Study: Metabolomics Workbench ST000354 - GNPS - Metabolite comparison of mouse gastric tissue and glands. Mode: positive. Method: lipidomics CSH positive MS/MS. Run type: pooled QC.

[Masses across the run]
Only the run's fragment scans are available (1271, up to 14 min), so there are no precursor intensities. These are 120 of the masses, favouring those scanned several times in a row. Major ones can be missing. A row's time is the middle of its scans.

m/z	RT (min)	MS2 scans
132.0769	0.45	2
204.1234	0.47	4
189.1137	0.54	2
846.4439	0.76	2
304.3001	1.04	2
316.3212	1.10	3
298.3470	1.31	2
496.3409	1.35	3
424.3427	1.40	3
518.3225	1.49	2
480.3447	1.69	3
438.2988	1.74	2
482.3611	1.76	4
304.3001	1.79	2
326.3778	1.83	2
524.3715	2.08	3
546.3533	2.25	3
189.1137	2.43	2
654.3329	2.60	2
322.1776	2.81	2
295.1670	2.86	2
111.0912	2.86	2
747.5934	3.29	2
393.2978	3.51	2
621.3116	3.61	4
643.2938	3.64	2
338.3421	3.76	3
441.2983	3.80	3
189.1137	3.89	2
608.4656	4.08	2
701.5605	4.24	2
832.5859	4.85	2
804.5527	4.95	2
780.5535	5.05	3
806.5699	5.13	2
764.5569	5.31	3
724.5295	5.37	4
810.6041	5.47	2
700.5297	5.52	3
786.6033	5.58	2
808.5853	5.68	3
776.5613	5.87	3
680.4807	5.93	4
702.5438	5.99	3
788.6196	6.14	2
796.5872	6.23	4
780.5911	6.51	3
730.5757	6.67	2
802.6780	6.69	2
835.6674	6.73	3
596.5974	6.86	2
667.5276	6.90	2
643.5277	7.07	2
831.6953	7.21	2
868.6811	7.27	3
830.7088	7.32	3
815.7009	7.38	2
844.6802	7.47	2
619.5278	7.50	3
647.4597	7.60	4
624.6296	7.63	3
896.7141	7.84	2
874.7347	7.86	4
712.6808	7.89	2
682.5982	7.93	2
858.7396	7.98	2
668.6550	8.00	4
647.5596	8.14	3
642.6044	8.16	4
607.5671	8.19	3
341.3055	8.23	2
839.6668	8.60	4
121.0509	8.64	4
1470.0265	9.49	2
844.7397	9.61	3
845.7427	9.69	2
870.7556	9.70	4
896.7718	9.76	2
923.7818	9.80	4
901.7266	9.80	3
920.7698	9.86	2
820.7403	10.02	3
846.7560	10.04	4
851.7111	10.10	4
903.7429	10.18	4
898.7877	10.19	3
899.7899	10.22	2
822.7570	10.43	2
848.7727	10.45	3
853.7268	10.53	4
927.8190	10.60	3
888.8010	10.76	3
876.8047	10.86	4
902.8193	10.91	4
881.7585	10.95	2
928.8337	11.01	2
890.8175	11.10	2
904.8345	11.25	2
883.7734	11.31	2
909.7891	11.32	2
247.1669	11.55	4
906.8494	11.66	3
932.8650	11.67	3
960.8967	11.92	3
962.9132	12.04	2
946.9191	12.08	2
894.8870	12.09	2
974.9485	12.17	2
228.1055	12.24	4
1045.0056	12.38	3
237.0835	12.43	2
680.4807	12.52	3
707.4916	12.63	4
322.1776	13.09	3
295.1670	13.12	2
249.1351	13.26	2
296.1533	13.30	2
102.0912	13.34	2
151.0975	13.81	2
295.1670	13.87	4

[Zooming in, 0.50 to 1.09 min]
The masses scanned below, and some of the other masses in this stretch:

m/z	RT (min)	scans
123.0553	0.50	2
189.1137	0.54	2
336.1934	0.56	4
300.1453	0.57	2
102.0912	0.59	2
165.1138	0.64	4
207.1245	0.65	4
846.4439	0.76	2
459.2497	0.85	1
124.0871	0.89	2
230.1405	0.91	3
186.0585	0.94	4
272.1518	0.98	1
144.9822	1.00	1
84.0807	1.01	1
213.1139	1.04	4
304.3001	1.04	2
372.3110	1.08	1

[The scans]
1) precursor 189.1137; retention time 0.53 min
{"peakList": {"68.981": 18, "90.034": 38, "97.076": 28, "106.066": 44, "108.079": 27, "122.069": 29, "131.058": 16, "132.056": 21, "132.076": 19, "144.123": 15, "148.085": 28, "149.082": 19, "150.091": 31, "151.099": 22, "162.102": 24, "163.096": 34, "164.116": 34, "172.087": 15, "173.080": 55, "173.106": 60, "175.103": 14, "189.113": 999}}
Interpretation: Losses from the precursor: NH3 to 172.087, HCN to 162.102. Tentative composition C10H13N4+. Another ion of the same compound would help confirm this.

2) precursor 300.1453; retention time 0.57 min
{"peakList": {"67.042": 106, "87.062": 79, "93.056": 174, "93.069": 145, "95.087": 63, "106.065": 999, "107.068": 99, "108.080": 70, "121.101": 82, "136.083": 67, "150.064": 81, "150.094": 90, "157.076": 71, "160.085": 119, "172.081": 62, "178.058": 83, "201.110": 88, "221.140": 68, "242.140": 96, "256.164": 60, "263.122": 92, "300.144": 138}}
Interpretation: Low-mass fragments fit 157.076 C10H9N2+, 121.101 C9H13+, 106.065 C7H8N+, 93.069 C7H9+. No formula scored well. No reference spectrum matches.

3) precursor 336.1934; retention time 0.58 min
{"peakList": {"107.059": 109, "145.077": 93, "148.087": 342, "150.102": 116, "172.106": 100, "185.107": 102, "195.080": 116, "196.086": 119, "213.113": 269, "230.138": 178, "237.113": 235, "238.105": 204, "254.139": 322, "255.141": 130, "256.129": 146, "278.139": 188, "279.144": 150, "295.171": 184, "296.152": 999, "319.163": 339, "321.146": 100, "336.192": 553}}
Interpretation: Low-mass fragments fit 150.102 C8H12N3+, 148.087 C8H10N3+. No formula scored well. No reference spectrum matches.

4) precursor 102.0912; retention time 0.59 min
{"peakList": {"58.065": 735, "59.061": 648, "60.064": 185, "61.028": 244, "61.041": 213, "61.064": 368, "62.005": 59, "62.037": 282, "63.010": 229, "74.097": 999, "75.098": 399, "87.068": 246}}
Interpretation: Losses from the precursor: CO to 74.097. Composition C5H12NO+; not identified further. A better scan would help confirm this.

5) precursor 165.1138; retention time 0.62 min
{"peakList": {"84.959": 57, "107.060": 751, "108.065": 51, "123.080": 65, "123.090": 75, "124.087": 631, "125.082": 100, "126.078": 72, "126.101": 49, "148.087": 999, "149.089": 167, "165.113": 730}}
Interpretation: Composition C8H13N4+; not identified further.

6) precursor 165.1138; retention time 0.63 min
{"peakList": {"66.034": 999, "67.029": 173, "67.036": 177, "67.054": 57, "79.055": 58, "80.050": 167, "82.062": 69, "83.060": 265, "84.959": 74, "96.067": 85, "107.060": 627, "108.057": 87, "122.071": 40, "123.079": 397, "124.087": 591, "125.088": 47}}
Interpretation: Composition C8H13N4+; not identified further.

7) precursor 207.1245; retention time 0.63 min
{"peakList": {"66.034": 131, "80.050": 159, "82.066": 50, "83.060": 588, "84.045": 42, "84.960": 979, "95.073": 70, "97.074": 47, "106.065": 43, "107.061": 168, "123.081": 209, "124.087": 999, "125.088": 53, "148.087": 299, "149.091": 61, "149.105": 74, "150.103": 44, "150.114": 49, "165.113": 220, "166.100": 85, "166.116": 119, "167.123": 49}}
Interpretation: Assigned product ions: 148.087 C8H10N3+, 124.087 C6H10N3+, 83.060 C4H7N2+. Composition C10H15N4O+; not identified further.

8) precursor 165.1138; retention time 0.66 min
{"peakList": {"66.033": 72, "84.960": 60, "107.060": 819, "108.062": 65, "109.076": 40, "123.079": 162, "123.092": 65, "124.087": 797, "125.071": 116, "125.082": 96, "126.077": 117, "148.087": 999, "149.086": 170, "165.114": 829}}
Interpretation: Composition C8H13N4+; not identified further.

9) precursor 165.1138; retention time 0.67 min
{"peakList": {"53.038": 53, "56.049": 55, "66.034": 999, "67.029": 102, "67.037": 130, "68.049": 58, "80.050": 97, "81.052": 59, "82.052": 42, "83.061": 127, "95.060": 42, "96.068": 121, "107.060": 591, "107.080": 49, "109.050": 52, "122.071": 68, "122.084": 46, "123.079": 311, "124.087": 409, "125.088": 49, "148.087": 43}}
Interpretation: Composition C8H13N4+; not identified further.

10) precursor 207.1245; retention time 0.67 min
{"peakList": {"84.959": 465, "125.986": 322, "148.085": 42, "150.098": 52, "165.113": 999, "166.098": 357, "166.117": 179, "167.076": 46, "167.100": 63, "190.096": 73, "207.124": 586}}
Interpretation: Losses from the precursor: C2H2O to 165.113. Tentative composition C10H15N4O+. A better scan would help confirm this.

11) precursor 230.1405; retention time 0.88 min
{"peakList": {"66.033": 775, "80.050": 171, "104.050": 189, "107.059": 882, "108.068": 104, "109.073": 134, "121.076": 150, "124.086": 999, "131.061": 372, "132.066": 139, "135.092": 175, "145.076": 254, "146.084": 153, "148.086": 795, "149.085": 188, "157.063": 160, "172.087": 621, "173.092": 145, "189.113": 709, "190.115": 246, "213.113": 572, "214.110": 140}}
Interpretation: Losses from the precursor: NH3 to 213.113. Tentative composition C12H16N5+.

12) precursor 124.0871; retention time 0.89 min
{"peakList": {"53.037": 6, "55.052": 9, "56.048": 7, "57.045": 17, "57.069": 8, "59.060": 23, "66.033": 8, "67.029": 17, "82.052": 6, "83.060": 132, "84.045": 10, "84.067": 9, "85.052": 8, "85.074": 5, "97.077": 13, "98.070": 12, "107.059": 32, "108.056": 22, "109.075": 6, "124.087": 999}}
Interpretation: Fragment formulas: 108.056 C5H6N3+, 97.077 C5H9N2+, 83.060 C4H7N2+, 67.029 C3H3N2+, 59.060 C2H7N2+, 57.045 C2H5N2+. Composition C6H10N3+; not identified further. May be an in-source fragment.

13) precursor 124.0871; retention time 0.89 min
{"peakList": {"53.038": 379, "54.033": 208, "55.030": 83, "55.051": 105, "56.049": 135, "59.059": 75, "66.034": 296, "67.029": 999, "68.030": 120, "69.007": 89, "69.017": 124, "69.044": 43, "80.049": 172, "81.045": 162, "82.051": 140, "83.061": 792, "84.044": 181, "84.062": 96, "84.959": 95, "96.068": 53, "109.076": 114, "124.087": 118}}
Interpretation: Peaks explained: 83.061 C4H7N2+, 67.029 C3H3N2+, 66.034 C4H4N+, 53.038 C4H5+. Composition C6H10N3+; not identified further. Likely class: Diazines. May be an in-source fragment.

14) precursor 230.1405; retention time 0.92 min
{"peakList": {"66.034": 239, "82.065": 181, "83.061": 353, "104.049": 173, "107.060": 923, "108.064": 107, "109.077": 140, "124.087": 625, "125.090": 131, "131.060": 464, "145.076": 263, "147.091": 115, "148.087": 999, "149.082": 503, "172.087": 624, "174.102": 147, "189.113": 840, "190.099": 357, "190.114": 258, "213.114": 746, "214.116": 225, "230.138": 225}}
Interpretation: Assigned ions: 213.114 C12H13N4+, 189.113 C10H13N4+, 148.087 C8H10N3+, 107.060 C6H7N2+. Composition C12H16N5+; not identified further.

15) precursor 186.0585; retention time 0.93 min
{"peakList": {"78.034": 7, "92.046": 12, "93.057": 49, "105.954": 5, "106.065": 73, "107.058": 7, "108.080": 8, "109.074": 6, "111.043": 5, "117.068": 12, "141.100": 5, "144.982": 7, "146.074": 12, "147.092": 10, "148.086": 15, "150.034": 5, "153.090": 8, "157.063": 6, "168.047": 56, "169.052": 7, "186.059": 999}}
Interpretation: Losses from the precursor: H2O to 168.047. C8H12NO2S+; most likely C8H11NO2S as [M+H]+. No structure assigned. A better scan would help confirm this.

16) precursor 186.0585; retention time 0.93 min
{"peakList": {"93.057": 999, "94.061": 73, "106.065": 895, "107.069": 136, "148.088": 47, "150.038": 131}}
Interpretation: Fragments: 150.038 C8H8NS+, 106.065 C7H8N+. C8H12NO2S+; most likely C8H11NO2S as [M+H]+. No structure assigned.

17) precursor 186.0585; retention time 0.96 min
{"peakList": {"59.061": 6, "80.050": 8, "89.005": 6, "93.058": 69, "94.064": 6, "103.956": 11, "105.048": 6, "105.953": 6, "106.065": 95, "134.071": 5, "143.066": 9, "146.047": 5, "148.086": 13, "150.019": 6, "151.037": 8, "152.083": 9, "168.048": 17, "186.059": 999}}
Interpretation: Losses from the precursor: H2O to 168.048. C8H12NO2S+; most likely C8H11NO2S as [M+H]+. No structure assigned. Likely class: Pyridines and derivatives. A better scan would help confirm this.

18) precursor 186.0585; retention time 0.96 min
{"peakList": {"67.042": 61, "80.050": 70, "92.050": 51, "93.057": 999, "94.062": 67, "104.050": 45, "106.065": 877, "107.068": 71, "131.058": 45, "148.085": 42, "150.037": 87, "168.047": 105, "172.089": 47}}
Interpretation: C8H12NO2S+; most likely C8H11NO2S as [M+H]+. No structure assigned. Likely class: Pyridines and derivatives.

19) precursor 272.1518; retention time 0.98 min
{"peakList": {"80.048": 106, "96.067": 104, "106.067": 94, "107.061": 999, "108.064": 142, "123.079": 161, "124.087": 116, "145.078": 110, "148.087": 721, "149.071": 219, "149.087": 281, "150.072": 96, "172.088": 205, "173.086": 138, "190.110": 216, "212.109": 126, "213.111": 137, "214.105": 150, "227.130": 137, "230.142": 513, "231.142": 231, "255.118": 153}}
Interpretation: Losses from the precursor: CH3NO to 227.130. Low-mass fragments fit 148.087 C8H10N3+, 124.087 C6H10N3+, 107.061 C6H7N2+. No formula scored well. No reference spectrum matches.

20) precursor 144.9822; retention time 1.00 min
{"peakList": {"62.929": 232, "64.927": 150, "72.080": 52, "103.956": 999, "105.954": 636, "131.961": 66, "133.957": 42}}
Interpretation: Reads as inorganic or metal-containing ion.

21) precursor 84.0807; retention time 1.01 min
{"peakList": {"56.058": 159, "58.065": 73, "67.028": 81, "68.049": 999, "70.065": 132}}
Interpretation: Fragments: 70.065 C4H8N+, 68.049 C4H6N+, 58.065 C3H8N+. Composition C5H10N+; not identified further.

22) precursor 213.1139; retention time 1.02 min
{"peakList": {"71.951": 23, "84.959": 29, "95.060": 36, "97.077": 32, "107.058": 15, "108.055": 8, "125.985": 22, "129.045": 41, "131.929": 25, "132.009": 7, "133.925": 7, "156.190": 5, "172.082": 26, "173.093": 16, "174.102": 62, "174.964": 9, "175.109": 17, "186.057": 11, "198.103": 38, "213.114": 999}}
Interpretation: Tentative composition C12H13N4+.

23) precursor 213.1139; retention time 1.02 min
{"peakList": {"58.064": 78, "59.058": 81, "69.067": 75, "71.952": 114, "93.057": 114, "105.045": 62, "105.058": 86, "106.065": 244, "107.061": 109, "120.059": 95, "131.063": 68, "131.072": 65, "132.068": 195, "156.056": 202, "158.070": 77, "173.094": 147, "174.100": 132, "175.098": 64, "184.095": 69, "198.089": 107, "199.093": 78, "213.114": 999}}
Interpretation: C12H13N4+; most likely C12H12N4 as [M+H]+. No structure assigned.

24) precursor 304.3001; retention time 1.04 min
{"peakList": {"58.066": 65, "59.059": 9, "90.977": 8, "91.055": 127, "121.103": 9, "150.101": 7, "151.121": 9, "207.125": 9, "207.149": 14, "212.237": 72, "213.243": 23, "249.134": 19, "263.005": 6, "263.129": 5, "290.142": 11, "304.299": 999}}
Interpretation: Tentative composition C21H38N+. A better scan would help confirm this.

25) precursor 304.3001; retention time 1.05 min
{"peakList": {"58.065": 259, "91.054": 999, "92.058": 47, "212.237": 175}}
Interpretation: Fragment formulas: 212.237 C14H30N+, 91.054 C7H7+, 58.065 C3H8N+. [M]+ of C21H38N: Benzododecinium, CCCCCCCCCCCC[N+](C)(C)Cc1ccccc1, or an isomer much like it.

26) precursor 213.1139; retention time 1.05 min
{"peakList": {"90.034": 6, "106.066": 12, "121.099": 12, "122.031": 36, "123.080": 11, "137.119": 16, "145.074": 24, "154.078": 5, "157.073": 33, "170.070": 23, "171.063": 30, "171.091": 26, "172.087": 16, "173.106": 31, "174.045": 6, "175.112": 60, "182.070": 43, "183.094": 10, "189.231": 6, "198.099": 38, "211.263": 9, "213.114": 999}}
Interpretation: Tentative composition C12H13N4+. A better scan would help confirm this.

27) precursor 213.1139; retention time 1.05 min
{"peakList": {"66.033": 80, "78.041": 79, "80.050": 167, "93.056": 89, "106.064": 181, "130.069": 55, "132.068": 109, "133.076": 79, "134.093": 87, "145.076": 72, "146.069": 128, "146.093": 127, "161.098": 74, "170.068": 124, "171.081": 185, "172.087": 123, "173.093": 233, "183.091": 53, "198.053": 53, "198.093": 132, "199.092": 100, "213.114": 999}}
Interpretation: Tentative composition C12H13N4+.

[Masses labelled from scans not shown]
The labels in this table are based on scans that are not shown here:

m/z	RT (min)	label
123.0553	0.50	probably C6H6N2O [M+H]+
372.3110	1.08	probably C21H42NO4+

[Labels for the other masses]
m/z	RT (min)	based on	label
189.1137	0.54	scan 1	tentatively C10H13N4+
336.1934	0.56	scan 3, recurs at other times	no label (perhaps background, or a peak's tail)
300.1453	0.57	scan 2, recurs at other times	no label (perhaps background, or a peak's tail)
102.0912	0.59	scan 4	probably C5H12NO+
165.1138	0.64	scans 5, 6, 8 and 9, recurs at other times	C8H13N4+ (perhaps background, or a peak's tail)
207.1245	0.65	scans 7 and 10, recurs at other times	C10H15N4O+ (perhaps background, or a peak's tail)
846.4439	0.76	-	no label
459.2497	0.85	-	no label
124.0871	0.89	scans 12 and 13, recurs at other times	C6H10N3+ (perhaps background, or a peak's tail)
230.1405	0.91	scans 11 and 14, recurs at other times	tentatively C12H16N5+ (perhaps background, or a peak's tail)
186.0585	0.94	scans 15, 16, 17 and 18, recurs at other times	probably C8H11NO2S [M+H]+ (perhaps background, or a peak's tail)
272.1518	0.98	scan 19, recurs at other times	no label (perhaps background, or a peak's tail)
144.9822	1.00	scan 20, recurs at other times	probably an inorganic or metal-containing ion (perhaps background, or a peak's tail)
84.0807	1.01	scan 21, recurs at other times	C5H10N+ (perhaps background, or a peak's tail)
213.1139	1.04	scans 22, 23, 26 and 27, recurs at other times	probably C12H12N4 [M+H]+ (perhaps background, or a peak's tail)
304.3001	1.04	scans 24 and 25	Benzododecinium or an isomer, C21H38N [M]+, usually a lab contaminant